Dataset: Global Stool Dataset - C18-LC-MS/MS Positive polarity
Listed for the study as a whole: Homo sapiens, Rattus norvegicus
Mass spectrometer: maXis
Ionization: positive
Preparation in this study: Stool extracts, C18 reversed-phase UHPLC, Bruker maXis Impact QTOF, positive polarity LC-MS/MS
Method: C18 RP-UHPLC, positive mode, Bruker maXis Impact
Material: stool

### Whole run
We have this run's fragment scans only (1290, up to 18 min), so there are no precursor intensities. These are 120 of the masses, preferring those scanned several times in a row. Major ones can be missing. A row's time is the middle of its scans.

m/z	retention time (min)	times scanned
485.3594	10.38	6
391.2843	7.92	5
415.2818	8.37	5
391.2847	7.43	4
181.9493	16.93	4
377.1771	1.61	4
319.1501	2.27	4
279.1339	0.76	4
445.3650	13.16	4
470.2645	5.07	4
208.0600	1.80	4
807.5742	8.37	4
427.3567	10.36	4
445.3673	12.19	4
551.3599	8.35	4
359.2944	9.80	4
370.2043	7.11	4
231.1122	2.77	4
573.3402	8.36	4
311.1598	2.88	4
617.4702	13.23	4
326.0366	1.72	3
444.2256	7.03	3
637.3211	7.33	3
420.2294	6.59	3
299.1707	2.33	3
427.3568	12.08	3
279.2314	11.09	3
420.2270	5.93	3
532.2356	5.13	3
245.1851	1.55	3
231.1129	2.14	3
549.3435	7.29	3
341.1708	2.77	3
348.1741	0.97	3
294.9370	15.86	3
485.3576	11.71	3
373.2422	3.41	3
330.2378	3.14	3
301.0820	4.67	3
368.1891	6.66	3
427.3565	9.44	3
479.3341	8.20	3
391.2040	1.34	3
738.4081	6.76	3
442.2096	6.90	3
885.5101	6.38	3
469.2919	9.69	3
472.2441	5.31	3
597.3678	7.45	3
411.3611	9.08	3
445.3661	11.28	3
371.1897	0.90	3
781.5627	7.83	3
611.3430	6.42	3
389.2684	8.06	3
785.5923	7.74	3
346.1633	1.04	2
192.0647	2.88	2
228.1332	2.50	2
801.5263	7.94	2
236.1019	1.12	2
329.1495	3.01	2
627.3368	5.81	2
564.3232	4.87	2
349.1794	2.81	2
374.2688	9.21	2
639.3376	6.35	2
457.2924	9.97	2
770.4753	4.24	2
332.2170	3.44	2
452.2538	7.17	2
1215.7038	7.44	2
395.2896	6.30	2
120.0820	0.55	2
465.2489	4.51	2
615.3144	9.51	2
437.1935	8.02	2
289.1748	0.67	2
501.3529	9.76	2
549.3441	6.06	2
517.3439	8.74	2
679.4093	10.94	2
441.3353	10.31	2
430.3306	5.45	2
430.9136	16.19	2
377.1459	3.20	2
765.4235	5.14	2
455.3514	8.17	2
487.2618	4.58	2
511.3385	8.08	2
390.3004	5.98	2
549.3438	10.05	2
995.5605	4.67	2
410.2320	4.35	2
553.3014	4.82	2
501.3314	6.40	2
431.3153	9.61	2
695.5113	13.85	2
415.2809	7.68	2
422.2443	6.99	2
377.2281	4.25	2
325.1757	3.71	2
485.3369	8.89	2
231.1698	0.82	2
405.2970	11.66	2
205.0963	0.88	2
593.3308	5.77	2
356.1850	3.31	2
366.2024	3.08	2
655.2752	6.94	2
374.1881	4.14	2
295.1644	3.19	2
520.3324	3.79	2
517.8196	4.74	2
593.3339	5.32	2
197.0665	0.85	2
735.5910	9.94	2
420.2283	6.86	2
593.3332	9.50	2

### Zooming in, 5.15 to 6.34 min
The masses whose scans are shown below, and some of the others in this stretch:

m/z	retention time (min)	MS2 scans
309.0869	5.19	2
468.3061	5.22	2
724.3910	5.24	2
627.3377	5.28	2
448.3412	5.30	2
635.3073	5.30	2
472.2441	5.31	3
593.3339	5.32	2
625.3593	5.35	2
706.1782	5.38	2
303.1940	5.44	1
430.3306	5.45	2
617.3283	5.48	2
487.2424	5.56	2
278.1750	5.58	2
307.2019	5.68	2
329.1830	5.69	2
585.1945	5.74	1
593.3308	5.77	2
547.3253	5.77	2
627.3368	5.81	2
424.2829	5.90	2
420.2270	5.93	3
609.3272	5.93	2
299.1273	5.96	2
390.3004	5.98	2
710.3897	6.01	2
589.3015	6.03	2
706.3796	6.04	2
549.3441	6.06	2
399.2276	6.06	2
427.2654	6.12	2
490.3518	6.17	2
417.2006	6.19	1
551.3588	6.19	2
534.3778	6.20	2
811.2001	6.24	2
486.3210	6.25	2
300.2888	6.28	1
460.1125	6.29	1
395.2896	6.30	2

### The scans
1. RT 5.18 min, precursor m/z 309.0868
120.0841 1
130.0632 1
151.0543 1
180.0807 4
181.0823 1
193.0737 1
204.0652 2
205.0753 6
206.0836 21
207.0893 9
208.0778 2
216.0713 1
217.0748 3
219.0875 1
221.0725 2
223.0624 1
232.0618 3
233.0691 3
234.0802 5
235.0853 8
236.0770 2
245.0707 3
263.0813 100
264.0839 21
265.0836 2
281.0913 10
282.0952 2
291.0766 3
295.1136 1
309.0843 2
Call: The ion is C17H13N2O4+. Class: Harmala alkaloids.
Fragment ions: m/z 309.0843 precursor; m/z 281.0913 C16H13N2O3+ loss of CO; m/z 263.0813 C16H11N2O2+ loss of CH2O2; m/z 235.0853 C15H11N2O+ loss of C2H2O3; m/z 206.0836 C14H10N2+•; m/z 205.0753 C14H9N2+; m/z 180.0807 C13H10N+

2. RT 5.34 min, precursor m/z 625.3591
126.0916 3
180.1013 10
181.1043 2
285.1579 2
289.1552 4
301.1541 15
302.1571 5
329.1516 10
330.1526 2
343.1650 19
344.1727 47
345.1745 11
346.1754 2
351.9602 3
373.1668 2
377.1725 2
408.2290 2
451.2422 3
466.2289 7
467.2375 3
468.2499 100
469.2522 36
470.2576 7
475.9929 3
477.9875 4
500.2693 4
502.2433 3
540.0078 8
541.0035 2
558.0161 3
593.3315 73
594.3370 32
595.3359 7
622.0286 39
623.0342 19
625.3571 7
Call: Ion C34H49N4O7+, likely [M+H]+ of C34H48N4O7; structure open. Class: Tetrapyrroles and derivatives.
Fragment ions: m/z 625.3571 precursor; m/z 593.3315 C33H45N4O6+ loss of CH4O; m/z 343.1650 C19H23N2O4+; m/z 301.1541 C17H21N2O3+; m/z 180.1013 C10H14NO2+

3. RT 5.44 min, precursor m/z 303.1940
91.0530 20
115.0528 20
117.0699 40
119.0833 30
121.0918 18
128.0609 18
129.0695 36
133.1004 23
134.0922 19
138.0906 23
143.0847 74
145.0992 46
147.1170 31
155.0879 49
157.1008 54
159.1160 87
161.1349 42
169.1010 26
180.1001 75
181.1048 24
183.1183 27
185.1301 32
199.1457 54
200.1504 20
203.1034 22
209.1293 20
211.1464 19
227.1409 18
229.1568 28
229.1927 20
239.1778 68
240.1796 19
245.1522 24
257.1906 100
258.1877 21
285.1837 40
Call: The ion is C19H27O3+.
Fragment ions: m/z 285.1837 C19H25O2+ loss of H2O; m/z 257.1906 C18H25O+ loss of CH2O2; m/z 245.1522 C16H21O2+ loss of C3H6O; m/z 239.1778 C18H23+ loss of CH2O2 + H2O; m/z 229.1568 C16H21O+ loss of C3H6O2; m/z 227.1409 C16H19O+ loss of C3H8O2; m/z 211.1464 C16H19+ loss of C3H8O3; m/z 169.1010 C13H13+; m/z 159.1160 C12H15+; m/z 157.1008 C12H13+; m/z 147.1170 C11H15+; m/z 143.0847 C11H11+; m/z 133.1004 C10H13+; m/z 129.0695 C10H9+; m/z 128.0609 C10H8+•; m/z 117.0699 C9H9+; m/z 115.0528 C9H7+; m/z 91.0530 C7H7+

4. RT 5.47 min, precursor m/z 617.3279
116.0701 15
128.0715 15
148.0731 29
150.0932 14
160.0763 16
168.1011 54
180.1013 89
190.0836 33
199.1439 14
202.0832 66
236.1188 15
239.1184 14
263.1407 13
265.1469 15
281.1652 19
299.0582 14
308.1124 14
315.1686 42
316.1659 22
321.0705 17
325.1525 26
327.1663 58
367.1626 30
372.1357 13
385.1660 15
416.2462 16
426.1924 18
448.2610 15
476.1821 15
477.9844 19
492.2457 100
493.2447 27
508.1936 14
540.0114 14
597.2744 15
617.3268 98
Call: Low-mass fragments fit 128.0715 C6H10NO2+, 116.0701 C5H10NO2+.

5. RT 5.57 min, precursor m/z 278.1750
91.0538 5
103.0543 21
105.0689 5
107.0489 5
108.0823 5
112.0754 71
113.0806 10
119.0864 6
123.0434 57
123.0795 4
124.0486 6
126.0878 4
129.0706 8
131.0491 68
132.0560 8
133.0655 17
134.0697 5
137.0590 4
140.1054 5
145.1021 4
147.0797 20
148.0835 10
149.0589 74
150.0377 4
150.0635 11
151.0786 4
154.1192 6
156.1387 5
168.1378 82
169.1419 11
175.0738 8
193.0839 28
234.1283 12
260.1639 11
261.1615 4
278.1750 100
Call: Ion C16H24NO3+, likely [M+H]+ of C16H23NO3; structure open.
Fragment ions: m/z 278.1750 precursor; m/z 260.1639 C16H22NO2+ loss of H2O; m/z 175.0738 C11H11O2+; m/z 168.1378 C10H18NO+; m/z 156.1387 C9H18NO+; m/z 149.0589 C9H9O2+; m/z 147.0797 C10H11O+; m/z 137.0590 C8H9O2+; m/z 133.0655 C9H9O+; m/z 132.0560 C9H8O+•; m/z 131.0491 C9H7O+; m/z 129.0706 C10H9+; m/z 123.0795 C8H11O+; m/z 123.0434 C7H7O2+; m/z 119.0864 C9H11+; m/z 112.0754 C6H10NO+; m/z 107.0489 C7H7O+; m/z 105.0689 C8H9+; m/z 103.0543 C8H7+; m/z 91.0538 C7H7+
Possible structures for C16H23NO3 [M+H]+ (probability): O=C(CCCCc1ccc(O)c(O)c1)N1CCCCC1, p=44%; other, p=56%

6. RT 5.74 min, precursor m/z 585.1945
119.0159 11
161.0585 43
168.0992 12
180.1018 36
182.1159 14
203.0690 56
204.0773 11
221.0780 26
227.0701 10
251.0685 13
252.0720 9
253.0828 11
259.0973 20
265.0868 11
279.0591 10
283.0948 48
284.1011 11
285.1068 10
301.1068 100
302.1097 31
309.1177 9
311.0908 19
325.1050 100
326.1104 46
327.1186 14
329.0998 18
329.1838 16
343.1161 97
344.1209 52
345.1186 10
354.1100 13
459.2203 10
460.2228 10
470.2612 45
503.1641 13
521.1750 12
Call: Tentative composition C30H33O12+.
Fragment ions: m/z 354.1100 C20H18O6+•; m/z 343.1161 C19H19O6+; m/z 329.0998 C18H17O6+; m/z 325.1050 C19H17O5+; m/z 311.0908 C18H15O5+; m/z 309.1177 C12H21O9+; m/z 301.1068 C17H17O5+; m/z 283.0948 C17H15O4+; m/z 265.0868 C17H13O3+; m/z 259.0973 C15H15O4+; m/z 251.0685 C16H11O3+; m/z 227.0701 C14H11O3+; m/z 204.0773 C12H12O3+•; m/z 203.0690 C12H11O3+; m/z 161.0585 C10H9O2+

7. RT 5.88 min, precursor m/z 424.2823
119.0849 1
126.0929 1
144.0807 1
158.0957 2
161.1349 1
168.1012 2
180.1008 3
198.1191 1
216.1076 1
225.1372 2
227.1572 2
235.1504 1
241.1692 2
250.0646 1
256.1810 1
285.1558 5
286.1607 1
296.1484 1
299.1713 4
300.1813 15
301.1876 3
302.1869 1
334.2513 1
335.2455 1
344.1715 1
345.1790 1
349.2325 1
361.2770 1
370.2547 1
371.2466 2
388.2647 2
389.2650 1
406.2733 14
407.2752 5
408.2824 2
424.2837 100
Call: Neutral losses: H2O to 406.2733. Low-mass fragments fit 158.0957 C11H12N+, 144.0807 C10H10N+, 119.0849 C9H11+.

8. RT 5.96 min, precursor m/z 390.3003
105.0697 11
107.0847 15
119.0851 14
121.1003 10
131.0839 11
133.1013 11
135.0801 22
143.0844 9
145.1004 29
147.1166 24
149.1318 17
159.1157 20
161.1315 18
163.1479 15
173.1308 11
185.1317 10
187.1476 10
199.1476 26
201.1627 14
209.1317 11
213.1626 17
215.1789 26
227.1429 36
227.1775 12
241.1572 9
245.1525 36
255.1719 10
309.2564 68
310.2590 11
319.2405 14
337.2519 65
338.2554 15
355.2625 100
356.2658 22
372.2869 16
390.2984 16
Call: The ion is C24H40NO3+. Class: Steroids and steroid derivatives.
Fragment ions: m/z 390.2984 precursor; m/z 372.2869 C24H38NO2+ loss of H2O; m/z 355.2625 C24H35O2+ loss of H2O + NH3; m/z 337.2519 C24H33O+ loss of 2 H2O + NH3; m/z 319.2405 C24H31+; m/z 309.2564 C23H33+; m/z 245.1525 C16H21O2+; m/z 227.1775 C17H23+; m/z 215.1789 C16H23+; m/z 213.1626 C16H21+; m/z 209.1317 C16H17+; m/z 201.1627 C15H21+; m/z 199.1476 C15H19+; m/z 187.1476 C14H19+; m/z 185.1317 C14H17+; m/z 173.1308 C13H17+; m/z 163.1479 C12H19+; m/z 161.1315 C12H17+; m/z 159.1157 C12H15+; m/z 149.1318 C11H17+; m/z 147.1166 C11H15+; m/z 145.1004 C11H13+; m/z 143.0844 C11H11+; m/z 135.0801 C9H11O+; m/z 133.1013 C10H13+; m/z 121.1003 C9H13+; m/z 119.0851 C9H11+; m/z 107.0847 C8H11+; m/z 105.0697 C8H9+

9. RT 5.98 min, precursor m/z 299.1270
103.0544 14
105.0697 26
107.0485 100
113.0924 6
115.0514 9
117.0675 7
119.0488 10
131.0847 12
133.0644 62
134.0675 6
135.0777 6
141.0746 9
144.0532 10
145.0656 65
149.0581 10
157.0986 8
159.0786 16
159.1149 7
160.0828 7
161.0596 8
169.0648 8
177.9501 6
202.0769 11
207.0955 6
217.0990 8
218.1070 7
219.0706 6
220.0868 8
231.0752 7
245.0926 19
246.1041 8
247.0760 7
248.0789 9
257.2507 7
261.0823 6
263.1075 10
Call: Likely Enterolactone, O=C1OCC(Cc2cccc(O)c2)C1Cc1cccc(O)c1 (C18H18O4, [M+H]+). Class: Furanoid lignans.
Fragment ions: m/z 263.1075 C18H15O2+ loss of 2 H2O; m/z 247.0760 C17H11O2+; m/z 202.0769 C16H10+•; m/z 169.0648 C12H9O+; m/z 161.0596 C10H9O2+; m/z 145.0656 C10H9O+; m/z 133.0644 C9H9O+; m/z 131.0847 C10H11+; m/z 119.0488 C8H7O+; m/z 107.0485 C7H7O+; m/z 105.0697 C8H9+; m/z 103.0544 C8H7+
Possible structures for C18H18O4 [M+H]+ (probability): Enterolactone, O=C1OCC(Cc2cccc(O)c2)C1Cc1cccc(O)c1, p=80%; 4,5-bis[(3-hydroxyphenyl)methyl]oxolan-3-one, O=C1COC(Cc2cccc(O)c2)C1Cc1cccc(O)c1, p=8%; other, p=12%

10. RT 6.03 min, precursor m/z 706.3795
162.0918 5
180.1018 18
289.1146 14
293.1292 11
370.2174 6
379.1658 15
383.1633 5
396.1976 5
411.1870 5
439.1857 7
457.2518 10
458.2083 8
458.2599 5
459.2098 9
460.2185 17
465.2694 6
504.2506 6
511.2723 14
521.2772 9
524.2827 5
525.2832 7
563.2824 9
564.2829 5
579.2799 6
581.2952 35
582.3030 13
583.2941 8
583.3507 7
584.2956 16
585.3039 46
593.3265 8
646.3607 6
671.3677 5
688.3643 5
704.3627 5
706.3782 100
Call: Neutral losses: H2O to 688.3643, C2H4O2 to 646.3607.

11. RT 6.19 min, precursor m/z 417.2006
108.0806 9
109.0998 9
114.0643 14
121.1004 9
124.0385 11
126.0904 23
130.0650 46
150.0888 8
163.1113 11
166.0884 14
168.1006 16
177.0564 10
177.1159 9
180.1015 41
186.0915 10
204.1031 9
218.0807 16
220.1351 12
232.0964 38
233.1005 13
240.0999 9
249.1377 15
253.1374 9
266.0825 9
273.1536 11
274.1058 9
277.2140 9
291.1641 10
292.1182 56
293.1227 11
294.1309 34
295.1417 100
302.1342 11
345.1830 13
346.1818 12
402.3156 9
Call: Low-mass fragments fit 130.0650 C9H8N+, 121.1004 C9H13+, 108.0806 C7H10N+. Possible markers: 130.0650 (indole methylene).

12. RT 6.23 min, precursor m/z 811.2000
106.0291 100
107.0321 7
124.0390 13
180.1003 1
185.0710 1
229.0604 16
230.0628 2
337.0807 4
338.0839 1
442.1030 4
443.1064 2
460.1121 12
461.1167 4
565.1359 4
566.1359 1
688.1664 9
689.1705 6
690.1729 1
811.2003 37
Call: Likely inositol hexanicotinate, O=C(OC1C(OC(=O)c2cccnc2)C(OC(=O)c2cccnc2)C(OC(=O)c2cccnc2)C(OC(=O)c2cccnc2)C1OC(=O)c1cccnc1)c1cccnc1 (C42H30N6O12, [M+H]+). Class: Carboxylic acids and derivatives.
Fragment ions: m/z 811.2003 precursor; m/z 689.1705 C38H29N2O11+; m/z 229.0604 C12H9N2O3+; m/z 124.0390 C6H6NO2+; m/z 106.0291 C6H4NO+
Possible structures for C42H30N6O12 [M+H]+ (probability): inositol hexanicotinate, O=C(OC1C(OC(=O)c2cccnc2)C(OC(=O)c2cccnc2)C(OC(=O)c2cccnc2)C(OC(=O)c2cccnc2)C1OC(=O)c1cccnc1)c1cccnc1, p=81%; other, p=19%

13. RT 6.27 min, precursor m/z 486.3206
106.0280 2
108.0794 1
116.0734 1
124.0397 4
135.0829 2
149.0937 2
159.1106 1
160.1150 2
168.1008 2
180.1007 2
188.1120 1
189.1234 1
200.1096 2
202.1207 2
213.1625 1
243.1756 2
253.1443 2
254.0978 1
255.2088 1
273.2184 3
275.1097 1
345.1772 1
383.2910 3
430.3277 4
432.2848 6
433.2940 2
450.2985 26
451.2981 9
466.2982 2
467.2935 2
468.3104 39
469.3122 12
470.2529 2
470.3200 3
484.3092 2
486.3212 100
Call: The ion is C29H44NO5+.
Fragment ions: m/z 486.3212 precursor; m/z 468.3104 C29H42NO4+ loss of H2O; m/z 450.2985 C29H40NO3+ loss of 2 H2O; m/z 433.2940 C26H41O5+ loss of C3H3N; m/z 432.2848 C26H40O5+•; m/z 430.3277 C27H44NO3+ loss of C2O2; m/z 383.2910 C26H39O2+; m/z 253.1443 C14H21O4+; m/z 243.1756 C17H23O+; m/z 202.1207 C13H16NO+; m/z 180.1007 C10H14NO2+; m/z 168.1008 C9H14NO2+; m/z 124.0397 C6H6NO2+; m/z 106.0280 C6H4NO+

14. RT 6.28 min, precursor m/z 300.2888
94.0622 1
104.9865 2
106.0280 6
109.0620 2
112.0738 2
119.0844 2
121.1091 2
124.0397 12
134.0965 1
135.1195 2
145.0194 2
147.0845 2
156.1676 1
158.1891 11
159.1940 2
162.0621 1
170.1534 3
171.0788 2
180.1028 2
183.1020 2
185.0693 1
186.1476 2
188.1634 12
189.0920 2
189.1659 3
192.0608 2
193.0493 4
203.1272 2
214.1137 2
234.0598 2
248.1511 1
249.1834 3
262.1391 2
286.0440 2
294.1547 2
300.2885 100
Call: The ion is C18H38NO2+.

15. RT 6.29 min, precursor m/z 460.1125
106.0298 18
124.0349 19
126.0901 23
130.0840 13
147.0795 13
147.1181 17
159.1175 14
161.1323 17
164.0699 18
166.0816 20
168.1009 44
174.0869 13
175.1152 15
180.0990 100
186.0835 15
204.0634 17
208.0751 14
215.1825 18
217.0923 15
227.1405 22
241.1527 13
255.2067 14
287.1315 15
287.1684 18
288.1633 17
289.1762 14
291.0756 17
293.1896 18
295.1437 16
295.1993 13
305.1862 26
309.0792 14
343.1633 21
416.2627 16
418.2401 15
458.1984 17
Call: Low-mass fragments fit 161.1323 C12H17+, 159.1175 C12H15+.

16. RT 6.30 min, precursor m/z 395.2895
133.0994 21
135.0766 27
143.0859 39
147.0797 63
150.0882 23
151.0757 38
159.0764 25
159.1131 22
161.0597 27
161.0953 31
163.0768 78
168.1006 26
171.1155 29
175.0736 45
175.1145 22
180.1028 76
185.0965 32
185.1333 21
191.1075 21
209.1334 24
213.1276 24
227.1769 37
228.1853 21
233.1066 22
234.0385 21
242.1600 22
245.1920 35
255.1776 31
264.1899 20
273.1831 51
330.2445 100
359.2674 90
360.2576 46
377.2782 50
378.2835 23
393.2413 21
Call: Neutral losses: H2O to 377.2782, 2 H2O to 359.2674. Low-mass fragments fit 143.0859 C11H11+.

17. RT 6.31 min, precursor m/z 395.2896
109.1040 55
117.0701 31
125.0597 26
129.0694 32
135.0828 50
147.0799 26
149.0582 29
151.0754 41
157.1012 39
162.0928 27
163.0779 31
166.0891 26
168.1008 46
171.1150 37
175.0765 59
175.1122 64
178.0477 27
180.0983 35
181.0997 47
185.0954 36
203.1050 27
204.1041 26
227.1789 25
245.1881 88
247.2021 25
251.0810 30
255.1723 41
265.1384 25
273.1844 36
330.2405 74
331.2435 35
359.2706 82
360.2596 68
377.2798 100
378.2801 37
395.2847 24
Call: Tentative composition C22H39N2O4+.
Fragment ions: m/z 377.2798 C22H37N2O3+ loss of H2O; m/z 359.2706 C22H35N2O2+ loss of 2 H2O; m/z 330.2405 C21H32NO2+; m/z 247.2021 C12H27N2O3+; m/z 245.1881 C17H25O+; m/z 203.1050 C13H15O2+; m/z 185.0954 C13H13O+; m/z 181.0997 C14H13+; m/z 175.1122 C12H15O+; m/z 168.1008 C9H14NO2+; m/z 157.1012 C12H13+; m/z 151.0754 C9H11O2+; m/z 149.0582 C9H9O2+; m/z 147.0799 C10H11O+; m/z 129.0694 C10H9+; m/z 125.0597 C7H9O2+; m/z 117.0701 C9H9+

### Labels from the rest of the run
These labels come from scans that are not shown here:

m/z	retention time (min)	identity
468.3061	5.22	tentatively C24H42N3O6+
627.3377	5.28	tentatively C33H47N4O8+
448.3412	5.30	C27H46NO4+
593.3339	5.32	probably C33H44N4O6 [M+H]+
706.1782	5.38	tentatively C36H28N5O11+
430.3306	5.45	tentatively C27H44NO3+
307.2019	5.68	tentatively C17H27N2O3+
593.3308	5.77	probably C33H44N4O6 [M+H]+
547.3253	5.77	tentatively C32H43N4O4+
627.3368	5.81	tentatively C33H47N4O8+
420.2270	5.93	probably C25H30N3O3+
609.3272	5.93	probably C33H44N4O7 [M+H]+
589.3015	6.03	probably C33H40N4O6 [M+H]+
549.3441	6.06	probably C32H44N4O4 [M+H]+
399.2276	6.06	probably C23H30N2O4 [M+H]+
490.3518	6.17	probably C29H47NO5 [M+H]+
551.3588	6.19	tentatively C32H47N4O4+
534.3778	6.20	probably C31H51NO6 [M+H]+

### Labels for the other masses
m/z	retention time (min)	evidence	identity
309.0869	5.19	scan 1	C17H13N2O4+
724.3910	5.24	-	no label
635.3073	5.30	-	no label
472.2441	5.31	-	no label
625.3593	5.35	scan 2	probably C34H48N4O7 [M+H]+
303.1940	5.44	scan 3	C19H27O3+
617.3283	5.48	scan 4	no label
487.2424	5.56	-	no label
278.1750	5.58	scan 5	probably C16H23NO3 [M+H]+
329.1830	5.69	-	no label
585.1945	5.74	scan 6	tentatively C30H33O12+
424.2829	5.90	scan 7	no label
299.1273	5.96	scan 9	likely Enterolactone, C18H18O4 [M+H]+
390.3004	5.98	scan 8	C24H40NO3+
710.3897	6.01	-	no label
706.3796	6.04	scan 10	no label
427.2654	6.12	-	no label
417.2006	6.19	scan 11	no label
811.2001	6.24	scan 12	likely inositol hexanicotinate, C42H30N6O12 [M+H]+
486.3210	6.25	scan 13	C29H44NO5+
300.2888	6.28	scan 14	probably C18H38NO2+
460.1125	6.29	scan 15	no label
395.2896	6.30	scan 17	tentatively C22H39N2O4+